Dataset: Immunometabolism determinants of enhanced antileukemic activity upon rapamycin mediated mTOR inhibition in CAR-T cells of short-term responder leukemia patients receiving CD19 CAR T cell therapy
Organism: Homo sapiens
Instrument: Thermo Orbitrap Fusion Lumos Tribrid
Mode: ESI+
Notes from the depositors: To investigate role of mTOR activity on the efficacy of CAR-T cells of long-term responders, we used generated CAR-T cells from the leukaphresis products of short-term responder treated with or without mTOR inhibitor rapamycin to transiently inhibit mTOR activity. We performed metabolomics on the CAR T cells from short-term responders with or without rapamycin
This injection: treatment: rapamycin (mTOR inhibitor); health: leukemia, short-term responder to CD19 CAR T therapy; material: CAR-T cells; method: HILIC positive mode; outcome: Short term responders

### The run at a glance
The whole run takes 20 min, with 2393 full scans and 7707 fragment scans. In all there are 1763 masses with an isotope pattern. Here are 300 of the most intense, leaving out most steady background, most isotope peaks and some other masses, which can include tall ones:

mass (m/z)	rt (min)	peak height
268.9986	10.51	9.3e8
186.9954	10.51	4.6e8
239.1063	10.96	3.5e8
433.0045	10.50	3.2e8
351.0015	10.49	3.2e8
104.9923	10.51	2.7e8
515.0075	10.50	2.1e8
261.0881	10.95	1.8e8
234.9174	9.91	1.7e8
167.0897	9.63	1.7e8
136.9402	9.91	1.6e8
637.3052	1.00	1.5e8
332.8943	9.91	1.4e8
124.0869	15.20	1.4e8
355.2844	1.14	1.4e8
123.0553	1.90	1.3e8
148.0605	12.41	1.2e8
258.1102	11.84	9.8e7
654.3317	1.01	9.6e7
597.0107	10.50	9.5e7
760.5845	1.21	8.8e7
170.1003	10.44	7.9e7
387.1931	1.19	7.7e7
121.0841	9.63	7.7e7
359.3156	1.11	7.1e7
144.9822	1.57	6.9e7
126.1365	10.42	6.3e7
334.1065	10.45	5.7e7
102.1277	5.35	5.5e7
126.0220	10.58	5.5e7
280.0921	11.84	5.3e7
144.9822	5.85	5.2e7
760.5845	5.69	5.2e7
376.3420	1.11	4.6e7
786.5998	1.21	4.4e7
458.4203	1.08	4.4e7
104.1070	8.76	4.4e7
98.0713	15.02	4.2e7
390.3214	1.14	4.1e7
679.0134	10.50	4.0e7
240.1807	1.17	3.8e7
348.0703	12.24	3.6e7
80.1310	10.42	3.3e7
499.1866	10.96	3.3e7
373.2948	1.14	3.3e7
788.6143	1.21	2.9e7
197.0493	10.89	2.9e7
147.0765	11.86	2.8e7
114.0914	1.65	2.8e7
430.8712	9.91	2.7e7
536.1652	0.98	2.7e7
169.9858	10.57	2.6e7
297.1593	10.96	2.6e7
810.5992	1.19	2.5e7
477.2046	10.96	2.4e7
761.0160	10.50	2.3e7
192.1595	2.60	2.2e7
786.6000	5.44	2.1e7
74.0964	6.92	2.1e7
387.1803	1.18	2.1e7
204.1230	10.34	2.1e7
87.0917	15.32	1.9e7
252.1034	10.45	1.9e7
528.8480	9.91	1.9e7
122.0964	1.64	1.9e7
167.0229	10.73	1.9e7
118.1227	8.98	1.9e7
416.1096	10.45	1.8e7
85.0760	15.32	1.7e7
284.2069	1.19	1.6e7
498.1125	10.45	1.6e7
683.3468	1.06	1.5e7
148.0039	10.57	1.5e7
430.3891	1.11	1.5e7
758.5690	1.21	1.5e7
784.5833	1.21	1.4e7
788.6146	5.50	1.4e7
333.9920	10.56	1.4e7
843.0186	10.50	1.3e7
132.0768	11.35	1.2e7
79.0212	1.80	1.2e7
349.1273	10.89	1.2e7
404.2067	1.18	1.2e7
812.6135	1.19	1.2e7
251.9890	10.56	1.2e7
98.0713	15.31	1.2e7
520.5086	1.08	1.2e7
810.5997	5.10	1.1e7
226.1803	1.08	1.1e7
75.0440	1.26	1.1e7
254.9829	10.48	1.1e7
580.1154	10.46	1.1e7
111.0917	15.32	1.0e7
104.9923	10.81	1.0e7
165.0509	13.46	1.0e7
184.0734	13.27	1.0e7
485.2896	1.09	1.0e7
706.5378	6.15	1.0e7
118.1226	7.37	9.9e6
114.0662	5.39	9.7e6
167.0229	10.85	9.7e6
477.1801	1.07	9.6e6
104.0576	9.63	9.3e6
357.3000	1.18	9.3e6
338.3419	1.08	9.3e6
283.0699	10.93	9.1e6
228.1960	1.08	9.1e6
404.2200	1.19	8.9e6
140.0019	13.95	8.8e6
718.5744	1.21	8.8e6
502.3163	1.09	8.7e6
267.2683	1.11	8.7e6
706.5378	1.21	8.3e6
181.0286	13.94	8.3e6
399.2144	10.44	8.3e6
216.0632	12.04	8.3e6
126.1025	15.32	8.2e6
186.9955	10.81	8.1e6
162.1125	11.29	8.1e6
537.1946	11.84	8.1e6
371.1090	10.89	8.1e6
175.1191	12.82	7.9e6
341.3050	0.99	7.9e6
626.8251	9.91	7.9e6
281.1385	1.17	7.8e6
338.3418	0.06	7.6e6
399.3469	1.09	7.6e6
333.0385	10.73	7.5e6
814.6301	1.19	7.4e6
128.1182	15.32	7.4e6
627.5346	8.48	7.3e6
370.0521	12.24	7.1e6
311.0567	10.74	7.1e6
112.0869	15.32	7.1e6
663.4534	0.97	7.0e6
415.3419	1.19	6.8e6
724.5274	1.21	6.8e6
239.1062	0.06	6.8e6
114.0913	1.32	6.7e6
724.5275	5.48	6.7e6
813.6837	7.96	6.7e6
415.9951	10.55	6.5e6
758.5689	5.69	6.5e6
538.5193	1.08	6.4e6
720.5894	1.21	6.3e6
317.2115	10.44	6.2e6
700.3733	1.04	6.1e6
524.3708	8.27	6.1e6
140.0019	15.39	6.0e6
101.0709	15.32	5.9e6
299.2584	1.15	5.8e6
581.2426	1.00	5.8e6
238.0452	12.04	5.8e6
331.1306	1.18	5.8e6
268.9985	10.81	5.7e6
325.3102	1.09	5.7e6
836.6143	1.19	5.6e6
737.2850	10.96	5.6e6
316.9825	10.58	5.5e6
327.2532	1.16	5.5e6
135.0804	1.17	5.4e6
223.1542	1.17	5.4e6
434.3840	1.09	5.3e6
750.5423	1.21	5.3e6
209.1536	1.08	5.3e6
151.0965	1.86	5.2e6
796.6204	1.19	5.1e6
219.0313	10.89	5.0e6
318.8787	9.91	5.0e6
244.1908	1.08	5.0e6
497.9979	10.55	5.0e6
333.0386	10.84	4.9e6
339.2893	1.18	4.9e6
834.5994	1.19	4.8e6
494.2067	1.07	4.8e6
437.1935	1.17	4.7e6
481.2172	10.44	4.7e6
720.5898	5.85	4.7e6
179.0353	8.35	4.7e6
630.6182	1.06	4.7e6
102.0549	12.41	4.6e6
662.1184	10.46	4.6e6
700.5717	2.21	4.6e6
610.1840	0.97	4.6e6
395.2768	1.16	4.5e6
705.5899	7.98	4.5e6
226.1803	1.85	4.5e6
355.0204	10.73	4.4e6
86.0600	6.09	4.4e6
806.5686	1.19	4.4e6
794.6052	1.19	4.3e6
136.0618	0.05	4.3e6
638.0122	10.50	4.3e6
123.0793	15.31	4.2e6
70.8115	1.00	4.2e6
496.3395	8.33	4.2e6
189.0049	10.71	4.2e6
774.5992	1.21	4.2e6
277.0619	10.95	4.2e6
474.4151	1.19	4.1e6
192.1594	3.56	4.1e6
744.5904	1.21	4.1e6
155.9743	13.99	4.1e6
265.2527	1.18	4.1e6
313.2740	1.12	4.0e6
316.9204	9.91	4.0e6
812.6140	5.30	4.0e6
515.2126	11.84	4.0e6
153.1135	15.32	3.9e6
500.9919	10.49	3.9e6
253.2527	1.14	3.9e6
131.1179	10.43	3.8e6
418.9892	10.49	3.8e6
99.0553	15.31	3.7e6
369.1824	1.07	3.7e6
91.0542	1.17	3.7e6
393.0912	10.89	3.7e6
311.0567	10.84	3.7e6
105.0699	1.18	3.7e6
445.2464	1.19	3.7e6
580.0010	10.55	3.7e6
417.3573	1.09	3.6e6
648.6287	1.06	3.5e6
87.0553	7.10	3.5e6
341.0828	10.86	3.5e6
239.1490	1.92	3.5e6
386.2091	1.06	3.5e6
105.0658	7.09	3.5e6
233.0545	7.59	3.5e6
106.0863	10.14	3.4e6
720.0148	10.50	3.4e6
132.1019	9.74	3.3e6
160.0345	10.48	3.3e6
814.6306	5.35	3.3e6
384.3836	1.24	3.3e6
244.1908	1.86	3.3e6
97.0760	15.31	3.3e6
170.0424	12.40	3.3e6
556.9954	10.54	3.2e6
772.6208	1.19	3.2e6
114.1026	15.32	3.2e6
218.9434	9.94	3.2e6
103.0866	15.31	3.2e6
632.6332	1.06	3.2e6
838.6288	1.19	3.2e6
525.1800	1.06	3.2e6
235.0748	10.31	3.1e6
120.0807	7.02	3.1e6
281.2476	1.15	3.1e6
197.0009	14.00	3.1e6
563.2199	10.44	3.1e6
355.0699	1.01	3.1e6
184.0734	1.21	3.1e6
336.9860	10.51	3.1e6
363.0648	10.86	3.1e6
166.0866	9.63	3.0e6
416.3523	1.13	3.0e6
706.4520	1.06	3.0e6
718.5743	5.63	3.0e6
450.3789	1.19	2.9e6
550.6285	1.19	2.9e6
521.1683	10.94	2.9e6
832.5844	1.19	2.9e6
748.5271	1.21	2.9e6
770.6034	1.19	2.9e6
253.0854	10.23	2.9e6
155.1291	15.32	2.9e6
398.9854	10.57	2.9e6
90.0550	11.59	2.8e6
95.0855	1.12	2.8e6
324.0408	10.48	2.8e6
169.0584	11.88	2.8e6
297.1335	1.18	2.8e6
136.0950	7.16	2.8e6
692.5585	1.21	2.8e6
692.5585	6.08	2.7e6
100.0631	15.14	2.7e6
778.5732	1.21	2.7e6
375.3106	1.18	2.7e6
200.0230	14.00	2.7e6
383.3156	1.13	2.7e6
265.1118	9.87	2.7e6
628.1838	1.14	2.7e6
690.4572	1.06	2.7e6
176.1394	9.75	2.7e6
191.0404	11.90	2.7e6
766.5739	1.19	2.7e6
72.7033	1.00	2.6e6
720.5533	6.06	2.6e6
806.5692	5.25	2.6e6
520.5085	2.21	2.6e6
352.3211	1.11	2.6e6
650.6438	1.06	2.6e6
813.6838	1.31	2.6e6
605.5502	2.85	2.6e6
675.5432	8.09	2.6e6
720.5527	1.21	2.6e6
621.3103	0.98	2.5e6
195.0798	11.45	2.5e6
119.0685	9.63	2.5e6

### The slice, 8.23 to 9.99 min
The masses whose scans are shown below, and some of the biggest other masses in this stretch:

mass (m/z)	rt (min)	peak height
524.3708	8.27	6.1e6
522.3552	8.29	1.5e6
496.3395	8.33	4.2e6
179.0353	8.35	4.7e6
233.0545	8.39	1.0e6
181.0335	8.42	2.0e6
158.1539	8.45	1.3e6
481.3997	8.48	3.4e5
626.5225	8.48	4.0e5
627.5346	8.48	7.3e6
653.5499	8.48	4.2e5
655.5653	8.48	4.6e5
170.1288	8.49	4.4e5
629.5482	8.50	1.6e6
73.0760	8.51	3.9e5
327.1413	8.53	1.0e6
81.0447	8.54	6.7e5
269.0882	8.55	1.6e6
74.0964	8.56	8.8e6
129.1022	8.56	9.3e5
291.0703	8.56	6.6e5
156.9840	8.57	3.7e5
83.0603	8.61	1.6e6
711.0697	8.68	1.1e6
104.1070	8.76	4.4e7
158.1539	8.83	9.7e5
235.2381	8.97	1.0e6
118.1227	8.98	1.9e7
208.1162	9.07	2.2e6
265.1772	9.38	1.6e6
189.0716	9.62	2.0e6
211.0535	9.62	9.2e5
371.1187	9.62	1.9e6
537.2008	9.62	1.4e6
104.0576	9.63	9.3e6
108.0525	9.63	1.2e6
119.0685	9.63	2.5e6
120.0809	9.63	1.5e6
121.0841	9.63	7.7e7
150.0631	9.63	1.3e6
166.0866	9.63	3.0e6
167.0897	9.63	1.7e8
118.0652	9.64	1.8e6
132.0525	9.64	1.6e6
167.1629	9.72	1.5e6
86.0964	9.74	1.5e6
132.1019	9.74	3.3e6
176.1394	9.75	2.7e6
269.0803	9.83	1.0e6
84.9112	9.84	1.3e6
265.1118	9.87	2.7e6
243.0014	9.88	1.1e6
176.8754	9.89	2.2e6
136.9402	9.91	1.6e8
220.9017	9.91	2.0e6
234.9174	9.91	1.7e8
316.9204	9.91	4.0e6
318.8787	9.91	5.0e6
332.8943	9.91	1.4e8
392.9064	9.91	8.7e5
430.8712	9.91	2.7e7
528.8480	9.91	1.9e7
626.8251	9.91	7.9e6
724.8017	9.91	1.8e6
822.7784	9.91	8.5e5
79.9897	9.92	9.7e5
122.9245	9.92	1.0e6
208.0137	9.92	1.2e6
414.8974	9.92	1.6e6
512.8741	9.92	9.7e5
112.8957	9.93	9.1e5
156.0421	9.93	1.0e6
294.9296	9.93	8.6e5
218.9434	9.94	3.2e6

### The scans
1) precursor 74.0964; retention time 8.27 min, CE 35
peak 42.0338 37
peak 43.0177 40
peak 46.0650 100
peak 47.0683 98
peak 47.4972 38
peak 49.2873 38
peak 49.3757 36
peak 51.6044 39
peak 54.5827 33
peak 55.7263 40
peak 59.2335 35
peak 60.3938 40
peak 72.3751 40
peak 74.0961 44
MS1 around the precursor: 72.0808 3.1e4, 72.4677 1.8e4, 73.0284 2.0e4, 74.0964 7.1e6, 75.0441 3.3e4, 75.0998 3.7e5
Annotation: Composition C4H12N+; not identified further. Some main peaks are unassigned, so the spectrum may be mixed.

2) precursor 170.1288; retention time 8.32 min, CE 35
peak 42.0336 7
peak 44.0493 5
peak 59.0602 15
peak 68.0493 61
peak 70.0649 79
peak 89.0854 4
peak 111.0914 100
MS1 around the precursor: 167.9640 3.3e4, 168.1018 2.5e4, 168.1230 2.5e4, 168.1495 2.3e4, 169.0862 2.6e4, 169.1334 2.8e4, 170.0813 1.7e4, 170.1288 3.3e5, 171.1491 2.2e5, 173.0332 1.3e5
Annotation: Likely formula C8H15N3O ([M+H]+, ion C8H16N3O+).
Assigned peaks: 42.0336: C2H4N+ | 44.0493: C2H6N+ | 59.0602: C2H7N2+ | 68.0493: C4H6N+ | 70.0649: C4H8N+ | 111.0914: C6H11N2+

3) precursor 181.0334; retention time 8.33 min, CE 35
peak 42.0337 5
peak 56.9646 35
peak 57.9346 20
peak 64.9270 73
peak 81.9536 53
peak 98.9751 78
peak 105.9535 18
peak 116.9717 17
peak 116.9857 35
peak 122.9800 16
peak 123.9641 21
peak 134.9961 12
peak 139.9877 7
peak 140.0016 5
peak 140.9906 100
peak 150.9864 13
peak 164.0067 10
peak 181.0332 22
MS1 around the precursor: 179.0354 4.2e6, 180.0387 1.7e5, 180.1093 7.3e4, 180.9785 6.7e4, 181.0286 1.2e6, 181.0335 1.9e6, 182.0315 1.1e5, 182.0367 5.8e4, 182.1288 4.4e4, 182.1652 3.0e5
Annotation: Reads as inorganic or metal-containing ion.

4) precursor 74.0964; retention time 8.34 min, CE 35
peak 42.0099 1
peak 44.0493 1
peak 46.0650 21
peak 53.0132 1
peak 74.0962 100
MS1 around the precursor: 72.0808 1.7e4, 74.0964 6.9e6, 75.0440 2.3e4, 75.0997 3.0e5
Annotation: Composition C4H12N+; not identified further. Class: Organonitrogen compounds. Possibly formed in the source.
Assigned peaks: 44.0493: C2H6N+ | 46.0650: C2H8N+ | 74.0962: C4H12N+ precursor

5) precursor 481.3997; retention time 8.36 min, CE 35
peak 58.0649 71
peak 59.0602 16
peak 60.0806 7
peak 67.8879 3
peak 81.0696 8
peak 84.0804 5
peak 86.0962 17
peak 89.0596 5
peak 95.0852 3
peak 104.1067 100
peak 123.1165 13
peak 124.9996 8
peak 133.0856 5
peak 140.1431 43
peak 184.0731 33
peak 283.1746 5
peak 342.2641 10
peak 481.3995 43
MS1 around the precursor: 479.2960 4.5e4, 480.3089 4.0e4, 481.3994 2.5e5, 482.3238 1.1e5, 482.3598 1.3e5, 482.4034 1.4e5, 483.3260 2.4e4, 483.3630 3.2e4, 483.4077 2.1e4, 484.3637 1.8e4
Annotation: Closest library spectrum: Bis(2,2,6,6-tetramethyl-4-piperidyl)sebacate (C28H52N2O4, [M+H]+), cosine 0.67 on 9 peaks; too weak to name it. Candidate ion formulas, none certain: C28H53N2O4+ 0.82. Under C28H53N2O4+: fragments: 342.2641 C19H36NO4+, 140.1431 C9H18N+, 123.1165 C9H15+, 104.1067 C5H14NO+, 86.0962 C5H12N+, 84.0804 C5H10N+, 81.0696 C6H9+, 60.0806 C3H10N+, 59.0602 C2H7N2+, 58.0649 C3H8N+.

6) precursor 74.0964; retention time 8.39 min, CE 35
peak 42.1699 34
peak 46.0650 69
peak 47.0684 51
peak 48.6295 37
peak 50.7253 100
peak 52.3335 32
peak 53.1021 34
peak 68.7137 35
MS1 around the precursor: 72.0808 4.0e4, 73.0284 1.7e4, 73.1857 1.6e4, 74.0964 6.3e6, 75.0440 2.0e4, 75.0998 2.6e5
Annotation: Composition C4H12N+; not identified further. Possibly formed in the source. Some main peaks are unassigned, so the spectrum may be mixed.

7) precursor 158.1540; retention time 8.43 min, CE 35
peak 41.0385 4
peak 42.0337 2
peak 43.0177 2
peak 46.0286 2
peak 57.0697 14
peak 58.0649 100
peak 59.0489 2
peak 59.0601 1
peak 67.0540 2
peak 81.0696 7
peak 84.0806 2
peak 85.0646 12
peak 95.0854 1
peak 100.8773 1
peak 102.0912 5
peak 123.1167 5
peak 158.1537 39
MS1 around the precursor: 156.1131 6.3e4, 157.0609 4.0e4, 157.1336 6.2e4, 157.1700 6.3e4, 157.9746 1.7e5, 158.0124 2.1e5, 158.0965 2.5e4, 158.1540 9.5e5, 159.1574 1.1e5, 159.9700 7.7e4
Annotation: [M+H]+ of C9H19NO; a weak lead is 2,2,6,6-Tetramethyl-4-piperidinol, CC1(C)CC(O)CC(C)(C)N1 or something close to it.
Ranked candidates for C9H19NO [M+H]+: 2,2,6,6-Tetramethyl-4-piperidinol, CC1(C)CC(O)CC(C)(C)N1 44% | other 56%
Assigned peaks: 57.0697: C4H9+ | 58.0649: C3H8N+ | 81.0696: C6H9+ | 85.0646: C5H9O+ | 102.0912: C5H12NO+ | 123.1167: C9H15+ | 158.1537: C9H20NO+ precursor

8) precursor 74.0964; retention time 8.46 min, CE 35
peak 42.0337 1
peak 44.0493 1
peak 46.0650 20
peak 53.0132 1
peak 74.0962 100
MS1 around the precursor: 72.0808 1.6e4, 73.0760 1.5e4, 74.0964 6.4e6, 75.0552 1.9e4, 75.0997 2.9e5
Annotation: Composition C4H12N+; not identified further. Class: Organonitrogen compounds. Possibly formed in the source.
Assigned peaks: 44.0493: C2H6N+ | 46.0650: C2H8N+ | 74.0962: C4H12N+ precursor

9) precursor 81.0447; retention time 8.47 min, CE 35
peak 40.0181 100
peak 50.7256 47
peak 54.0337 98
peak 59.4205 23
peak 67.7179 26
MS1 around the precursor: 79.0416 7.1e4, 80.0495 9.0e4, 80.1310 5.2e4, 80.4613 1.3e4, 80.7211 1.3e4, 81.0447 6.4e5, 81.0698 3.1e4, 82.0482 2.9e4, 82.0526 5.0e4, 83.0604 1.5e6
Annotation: Composition C4H5N2+; not identified further.
Assigned peaks: 40.0181: C2H2N+ | 54.0337: C3H4N+

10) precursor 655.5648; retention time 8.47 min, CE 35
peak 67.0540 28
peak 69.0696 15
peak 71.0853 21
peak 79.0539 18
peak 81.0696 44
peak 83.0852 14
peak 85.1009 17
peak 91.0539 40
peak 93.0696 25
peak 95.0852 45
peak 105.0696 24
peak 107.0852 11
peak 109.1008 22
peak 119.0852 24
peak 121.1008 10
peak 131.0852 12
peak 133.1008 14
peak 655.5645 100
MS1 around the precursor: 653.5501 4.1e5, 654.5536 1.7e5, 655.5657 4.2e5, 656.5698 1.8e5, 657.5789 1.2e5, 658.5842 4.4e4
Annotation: Tentative composition C43H75O4+.
Assigned peaks: 67.0540: C5H7+ | 69.0696: C5H9+ | 71.0853: C5H11+ | 79.0539: C6H7+ | 81.0696: C6H9+ | 83.0852: C6H11+ | 85.1009: C6H13+ | 91.0539: C7H7+ | 93.0696: C7H9+ | 95.0852: C7H11+ | 105.0696: C8H9+ | 107.0852: C8H11+ | 109.1008: C8H13+ | 119.0852: C9H11+ | 121.1008: C9H13+ | 131.0852: C10H11+ | 133.1008: C10H13+ | 655.5645: C43H75O4+ precursor

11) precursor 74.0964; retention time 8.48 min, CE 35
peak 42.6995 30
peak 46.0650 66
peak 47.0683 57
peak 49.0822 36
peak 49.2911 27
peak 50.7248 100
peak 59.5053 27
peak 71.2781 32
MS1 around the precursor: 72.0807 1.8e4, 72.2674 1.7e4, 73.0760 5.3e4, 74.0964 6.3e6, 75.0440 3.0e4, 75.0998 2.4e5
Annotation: Composition C4H12N+; not identified further. Possibly formed in the source. Some main peaks are unassigned, so the spectrum may be mixed.

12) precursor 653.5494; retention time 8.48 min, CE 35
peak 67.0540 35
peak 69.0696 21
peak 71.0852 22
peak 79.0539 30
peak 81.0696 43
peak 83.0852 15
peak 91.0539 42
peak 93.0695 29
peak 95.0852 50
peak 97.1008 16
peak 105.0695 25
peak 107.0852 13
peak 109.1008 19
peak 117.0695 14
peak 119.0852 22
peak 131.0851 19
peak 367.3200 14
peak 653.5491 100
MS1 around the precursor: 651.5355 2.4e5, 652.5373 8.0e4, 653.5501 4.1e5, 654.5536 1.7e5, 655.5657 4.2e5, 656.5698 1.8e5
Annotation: Likely formula C43H74O5 ([M+H-H2O]+, ion C43H73O4+). Class: Glycerolipids.
Assigned peaks: 67.0540: C5H7+ | 69.0696: C5H9+ | 71.0852: C5H11+ | 79.0539: C6H7+ | 81.0696: C6H9+ | 83.0852: C6H11+ | 91.0539: C7H7+ | 93.0695: C7H9+ | 95.0852: C7H11+ | 97.1008: C7H13+ | 105.0695: C8H9+ | 107.0852: C8H11+ | 109.1008: C8H13+ | 117.0695: C9H9+ | 119.0852: C9H11+ | 131.0851: C10H11+ | 367.3200: C23H43O3+ | 653.5491: C43H73O4+ precursor

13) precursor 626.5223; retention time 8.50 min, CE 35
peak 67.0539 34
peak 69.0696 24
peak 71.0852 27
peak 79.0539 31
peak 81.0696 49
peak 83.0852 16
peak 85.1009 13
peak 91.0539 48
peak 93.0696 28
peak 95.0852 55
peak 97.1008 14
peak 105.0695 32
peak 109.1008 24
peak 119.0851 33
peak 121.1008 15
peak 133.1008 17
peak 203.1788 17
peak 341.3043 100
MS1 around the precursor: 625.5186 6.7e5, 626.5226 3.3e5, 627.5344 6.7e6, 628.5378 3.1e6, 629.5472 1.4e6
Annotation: Tentative composition C41H69O4+.

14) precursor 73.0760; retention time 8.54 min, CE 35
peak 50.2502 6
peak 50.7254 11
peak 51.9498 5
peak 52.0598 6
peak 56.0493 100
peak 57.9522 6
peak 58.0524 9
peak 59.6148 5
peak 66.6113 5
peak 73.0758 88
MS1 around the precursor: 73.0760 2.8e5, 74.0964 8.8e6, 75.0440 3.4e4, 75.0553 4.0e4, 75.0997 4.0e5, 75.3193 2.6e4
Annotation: Likely formula C3H8N2 ([M+H]+, ion C3H9N2+).
Ranked candidates for C3H8N2 [M+H]+: 1-(methylideneamino)ethanamine, C=NC(C)N 12% | 2-methylaziridin-2-amine, CC1(N)CN1 10% | imidazolidine, C1CNCN1 6% | other 72%
Assigned peaks: 56.0493: C3H6N+ | 73.0758: C3H9N2+ precursor

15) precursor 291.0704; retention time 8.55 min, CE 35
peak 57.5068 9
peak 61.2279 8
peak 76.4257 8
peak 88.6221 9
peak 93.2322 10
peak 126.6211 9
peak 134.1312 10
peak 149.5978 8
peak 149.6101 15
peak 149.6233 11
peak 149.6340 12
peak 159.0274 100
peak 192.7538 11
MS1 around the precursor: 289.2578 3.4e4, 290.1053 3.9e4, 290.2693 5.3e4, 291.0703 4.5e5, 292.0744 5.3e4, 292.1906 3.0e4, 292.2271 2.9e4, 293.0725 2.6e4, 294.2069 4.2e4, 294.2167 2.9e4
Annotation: Composition C10H12N4NaO5+; not identified further. This ion alone may not settle the call.
Assigned peaks: 159.0274: C5H4N4NaO+

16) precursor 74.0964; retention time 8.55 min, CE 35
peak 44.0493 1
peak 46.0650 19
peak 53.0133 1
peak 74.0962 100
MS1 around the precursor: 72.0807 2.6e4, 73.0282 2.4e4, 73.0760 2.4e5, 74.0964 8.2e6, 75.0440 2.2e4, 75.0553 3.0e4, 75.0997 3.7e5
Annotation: Composition C4H12N+; not identified further. Class: Organonitrogen compounds. Possibly formed in the source.
Assigned peaks: 44.0493: C2H6N+ | 46.0650: C2H8N+ | 74.0962: C4H12N+ precursor

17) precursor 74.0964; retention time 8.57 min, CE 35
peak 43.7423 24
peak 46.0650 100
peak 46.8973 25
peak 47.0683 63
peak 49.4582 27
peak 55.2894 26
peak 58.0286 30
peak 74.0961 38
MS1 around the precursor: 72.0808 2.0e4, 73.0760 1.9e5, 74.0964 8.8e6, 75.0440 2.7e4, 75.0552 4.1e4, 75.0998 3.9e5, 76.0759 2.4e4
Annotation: Composition C4H12N+; not identified further. Possibly formed in the source. Some main peaks are unassigned, so the spectrum may be mixed.

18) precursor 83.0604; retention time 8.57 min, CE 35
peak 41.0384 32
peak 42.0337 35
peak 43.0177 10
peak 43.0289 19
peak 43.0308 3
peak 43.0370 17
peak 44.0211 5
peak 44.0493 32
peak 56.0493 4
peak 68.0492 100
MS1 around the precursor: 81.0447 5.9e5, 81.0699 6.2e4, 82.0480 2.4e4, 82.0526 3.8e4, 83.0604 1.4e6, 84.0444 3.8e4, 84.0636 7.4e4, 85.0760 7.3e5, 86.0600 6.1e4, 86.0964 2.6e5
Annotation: Composition C4H7N2+; not identified further.

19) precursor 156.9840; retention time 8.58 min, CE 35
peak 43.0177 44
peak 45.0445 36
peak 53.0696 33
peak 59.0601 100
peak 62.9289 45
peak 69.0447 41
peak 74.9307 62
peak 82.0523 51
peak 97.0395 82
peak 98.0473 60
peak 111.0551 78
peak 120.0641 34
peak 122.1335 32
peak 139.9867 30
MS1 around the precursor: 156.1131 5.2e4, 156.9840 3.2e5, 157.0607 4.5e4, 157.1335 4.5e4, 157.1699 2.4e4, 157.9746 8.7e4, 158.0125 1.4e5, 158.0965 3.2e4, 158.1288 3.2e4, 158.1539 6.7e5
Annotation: Reads as inorganic or metal-containing ion. This scan alone may not settle the call.

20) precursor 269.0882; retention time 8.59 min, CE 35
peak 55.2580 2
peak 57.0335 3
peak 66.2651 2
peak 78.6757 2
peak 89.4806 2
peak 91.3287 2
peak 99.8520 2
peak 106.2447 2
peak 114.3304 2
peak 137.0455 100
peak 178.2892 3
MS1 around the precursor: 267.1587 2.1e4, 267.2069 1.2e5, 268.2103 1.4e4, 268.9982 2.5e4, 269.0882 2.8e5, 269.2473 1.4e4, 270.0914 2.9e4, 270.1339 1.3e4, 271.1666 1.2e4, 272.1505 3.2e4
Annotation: Composition C10H13N4O5+; not identified further.
Ranked candidates for C10H12N4O5 [M+H]+: Inosine, O=c1nc[nH]c2c1ncn2C1OC(CO)C(O)C1O 32% | Allopurinol riboside, OCC1OC(n2ncc3c(O)ncnc32)C(O)C1O 6% | 2-(6-hydroxypurin-9-yl)oxane-3,4,5-triol, Oc1ncnc2c1ncn2C1OCC(O)C(O)C1O 4% | other 58%
Assigned peaks: 137.0455: C5H5N4O+

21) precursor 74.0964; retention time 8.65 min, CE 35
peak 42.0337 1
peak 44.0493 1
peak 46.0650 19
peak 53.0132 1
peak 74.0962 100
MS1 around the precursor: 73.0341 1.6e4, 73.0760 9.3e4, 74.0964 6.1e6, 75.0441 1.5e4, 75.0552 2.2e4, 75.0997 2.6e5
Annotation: Composition C4H12N+; not identified further. Class: Organonitrogen compounds. Possibly formed in the source.
Assigned peaks: 44.0493: C2H6N+ | 46.0650: C2H8N+ | 74.0962: C4H12N+ precursor

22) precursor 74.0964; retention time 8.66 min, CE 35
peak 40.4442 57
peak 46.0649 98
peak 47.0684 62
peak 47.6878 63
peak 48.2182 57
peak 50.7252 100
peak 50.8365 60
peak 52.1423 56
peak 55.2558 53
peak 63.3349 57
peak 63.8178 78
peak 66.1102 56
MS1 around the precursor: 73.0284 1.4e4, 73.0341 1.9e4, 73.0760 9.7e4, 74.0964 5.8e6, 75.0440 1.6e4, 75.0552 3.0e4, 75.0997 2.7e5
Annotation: Composition C4H12N+; not identified further. Possibly formed in the source. Some main peaks are unassigned, so the spectrum may be mixed.

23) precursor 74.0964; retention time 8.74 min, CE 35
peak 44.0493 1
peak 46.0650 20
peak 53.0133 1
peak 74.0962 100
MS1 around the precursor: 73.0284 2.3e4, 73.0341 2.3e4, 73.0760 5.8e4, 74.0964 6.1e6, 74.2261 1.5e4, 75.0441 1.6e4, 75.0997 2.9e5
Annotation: Composition C4H12N+; not identified further. Class: Organonitrogen compounds. Possibly formed in the source.
Assigned peaks: 44.0493: C2H6N+ | 46.0650: C2H8N+ | 74.0962: C4H12N+ precursor

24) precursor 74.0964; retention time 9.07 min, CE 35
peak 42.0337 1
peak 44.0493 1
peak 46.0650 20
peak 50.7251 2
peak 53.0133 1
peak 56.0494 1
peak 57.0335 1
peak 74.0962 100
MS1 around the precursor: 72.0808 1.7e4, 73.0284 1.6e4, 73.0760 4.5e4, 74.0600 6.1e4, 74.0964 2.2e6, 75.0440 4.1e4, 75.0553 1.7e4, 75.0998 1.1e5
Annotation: Composition C4H12N+; not identified further. Class: Organonitrogen compounds. Possibly formed in the source.
Assigned peaks: 44.0493: C2H6N+ | 46.0650: C2H8N+ | 74.0962: C4H12N+ precursor

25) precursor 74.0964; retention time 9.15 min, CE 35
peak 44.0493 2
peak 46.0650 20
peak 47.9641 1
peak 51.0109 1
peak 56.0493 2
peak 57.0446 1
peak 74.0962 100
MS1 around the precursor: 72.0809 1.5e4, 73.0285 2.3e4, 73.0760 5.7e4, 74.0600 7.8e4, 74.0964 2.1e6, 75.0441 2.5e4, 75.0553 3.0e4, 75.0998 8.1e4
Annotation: Composition C4H12N+; not identified further. Possibly formed in the source.
Assigned peaks: 44.0493: C2H6N+ | 46.0650: C2H8N+ | 74.0962: C4H12N+ precursor

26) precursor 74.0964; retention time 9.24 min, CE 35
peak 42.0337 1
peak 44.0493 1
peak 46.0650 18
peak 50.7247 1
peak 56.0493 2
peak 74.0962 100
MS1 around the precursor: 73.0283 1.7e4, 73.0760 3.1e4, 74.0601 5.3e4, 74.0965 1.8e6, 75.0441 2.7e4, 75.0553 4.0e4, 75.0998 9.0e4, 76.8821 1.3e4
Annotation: Composition C4H12N+; not identified further. Class: Organonitrogen compounds. Possibly formed in the source.
Assigned peaks: 44.0493: C2H6N+ | 46.0650: C2H8N+ | 74.0962: C4H12N+ precursor

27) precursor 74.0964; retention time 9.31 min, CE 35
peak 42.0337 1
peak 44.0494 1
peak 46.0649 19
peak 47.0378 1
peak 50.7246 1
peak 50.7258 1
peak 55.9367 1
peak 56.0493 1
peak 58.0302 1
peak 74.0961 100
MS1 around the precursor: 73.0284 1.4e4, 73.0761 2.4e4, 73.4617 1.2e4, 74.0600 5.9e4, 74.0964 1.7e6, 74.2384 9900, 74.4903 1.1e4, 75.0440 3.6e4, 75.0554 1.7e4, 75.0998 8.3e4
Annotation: Composition C4H12N+; not identified further. Possibly formed in the source.
Assigned peaks: 44.0494: C2H6N+ | 46.0649: C2H8N+ | 74.0961: C4H12N+ precursor

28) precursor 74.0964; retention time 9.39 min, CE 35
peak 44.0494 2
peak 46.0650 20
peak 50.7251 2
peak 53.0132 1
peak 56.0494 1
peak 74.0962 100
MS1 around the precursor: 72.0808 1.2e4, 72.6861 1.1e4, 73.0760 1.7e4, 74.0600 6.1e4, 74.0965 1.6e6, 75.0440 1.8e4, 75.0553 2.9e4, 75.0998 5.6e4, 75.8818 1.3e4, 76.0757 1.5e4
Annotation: Composition C4H12N+; not identified further. Class: Organonitrogen compounds. Possibly formed in the source.
Assigned peaks: 44.0494: C2H6N+ | 46.0650: C2H8N+ | 74.0962: C4H12N+ precursor

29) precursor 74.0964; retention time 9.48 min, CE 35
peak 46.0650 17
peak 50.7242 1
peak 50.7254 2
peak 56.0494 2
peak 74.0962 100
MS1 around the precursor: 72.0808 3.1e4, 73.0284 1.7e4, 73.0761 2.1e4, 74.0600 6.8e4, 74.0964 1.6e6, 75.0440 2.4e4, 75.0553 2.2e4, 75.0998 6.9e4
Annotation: Composition C4H12N+; not identified further. Possibly formed in the source.
Assigned peaks: 46.0650: C2H8N+ | 74.0962: C4H12N+ precursor

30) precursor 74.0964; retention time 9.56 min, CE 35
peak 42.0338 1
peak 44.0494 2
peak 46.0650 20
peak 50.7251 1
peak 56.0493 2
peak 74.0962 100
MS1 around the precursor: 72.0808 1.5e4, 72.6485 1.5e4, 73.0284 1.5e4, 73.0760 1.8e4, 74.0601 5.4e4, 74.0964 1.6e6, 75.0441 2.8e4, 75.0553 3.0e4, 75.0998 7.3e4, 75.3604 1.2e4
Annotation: Composition C4H12N+; not identified further. Class: Organonitrogen compounds. Possibly formed in the source.
Assigned peaks: 44.0494: C2H6N+ | 46.0650: C2H8N+ | 74.0962: C4H12N+ precursor

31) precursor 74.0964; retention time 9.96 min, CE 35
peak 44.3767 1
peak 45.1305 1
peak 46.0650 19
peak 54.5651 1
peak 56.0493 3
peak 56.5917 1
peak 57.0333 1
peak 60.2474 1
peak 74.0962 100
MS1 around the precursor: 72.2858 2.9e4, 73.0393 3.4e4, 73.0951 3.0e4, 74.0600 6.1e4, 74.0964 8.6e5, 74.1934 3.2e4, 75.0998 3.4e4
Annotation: Composition C4H12N+; not identified further. Class: Organonitrogen compounds. Possibly formed in the source.
Assigned peaks: 46.0650: C2H8N+ | 74.0962: C4H12N+ precursor

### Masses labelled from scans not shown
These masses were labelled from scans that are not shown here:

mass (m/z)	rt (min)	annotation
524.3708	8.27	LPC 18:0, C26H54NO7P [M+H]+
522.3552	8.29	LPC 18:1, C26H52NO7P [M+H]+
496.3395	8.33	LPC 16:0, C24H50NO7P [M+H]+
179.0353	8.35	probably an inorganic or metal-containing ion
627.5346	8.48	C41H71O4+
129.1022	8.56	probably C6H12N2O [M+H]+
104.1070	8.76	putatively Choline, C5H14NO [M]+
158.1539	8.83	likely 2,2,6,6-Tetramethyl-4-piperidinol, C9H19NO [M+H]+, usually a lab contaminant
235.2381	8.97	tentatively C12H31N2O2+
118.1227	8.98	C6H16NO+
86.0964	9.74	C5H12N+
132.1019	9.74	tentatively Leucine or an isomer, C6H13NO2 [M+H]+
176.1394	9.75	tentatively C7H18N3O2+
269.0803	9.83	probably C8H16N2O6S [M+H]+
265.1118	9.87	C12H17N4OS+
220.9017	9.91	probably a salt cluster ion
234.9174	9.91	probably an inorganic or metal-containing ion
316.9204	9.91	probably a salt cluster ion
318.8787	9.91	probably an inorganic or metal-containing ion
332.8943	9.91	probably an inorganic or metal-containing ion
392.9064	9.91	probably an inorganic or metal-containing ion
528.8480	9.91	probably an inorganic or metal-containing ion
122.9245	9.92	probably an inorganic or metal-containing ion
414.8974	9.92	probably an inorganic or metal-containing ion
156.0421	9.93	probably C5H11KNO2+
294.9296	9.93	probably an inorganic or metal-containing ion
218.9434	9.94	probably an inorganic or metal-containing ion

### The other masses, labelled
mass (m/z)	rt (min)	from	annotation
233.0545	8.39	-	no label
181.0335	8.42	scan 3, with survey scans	probably an isotope peak of 179.0353
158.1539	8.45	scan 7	tentatively 2,2,6,6-Tetramethyl-4-piperidinol or an isomer, C9H19NO [M+H]+, usually a lab contaminant
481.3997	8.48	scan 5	no label
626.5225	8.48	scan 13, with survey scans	probably an isotope peak of 625.5191
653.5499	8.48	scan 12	probably C43H74O5 [M+H-H2O]+
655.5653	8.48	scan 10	tentatively C43H75O4+
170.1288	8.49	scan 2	probably C8H15N3O [M+H]+
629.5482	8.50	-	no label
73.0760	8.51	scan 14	probably C3H8N2 [M+H]+
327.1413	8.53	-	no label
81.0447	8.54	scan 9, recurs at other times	C4H5N2+ (perhaps background, or a peak's tail)
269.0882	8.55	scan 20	C10H13N4O5+
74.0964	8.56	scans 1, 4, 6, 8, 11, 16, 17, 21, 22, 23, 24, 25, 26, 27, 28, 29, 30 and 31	probably C4H12N+ (the spectrum may be mixed)
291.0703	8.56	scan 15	probably C10H12N4NaO5+
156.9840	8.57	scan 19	probably an inorganic or metal-containing ion
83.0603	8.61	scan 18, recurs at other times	probably C4H7N2+ (perhaps background, or a peak's tail)
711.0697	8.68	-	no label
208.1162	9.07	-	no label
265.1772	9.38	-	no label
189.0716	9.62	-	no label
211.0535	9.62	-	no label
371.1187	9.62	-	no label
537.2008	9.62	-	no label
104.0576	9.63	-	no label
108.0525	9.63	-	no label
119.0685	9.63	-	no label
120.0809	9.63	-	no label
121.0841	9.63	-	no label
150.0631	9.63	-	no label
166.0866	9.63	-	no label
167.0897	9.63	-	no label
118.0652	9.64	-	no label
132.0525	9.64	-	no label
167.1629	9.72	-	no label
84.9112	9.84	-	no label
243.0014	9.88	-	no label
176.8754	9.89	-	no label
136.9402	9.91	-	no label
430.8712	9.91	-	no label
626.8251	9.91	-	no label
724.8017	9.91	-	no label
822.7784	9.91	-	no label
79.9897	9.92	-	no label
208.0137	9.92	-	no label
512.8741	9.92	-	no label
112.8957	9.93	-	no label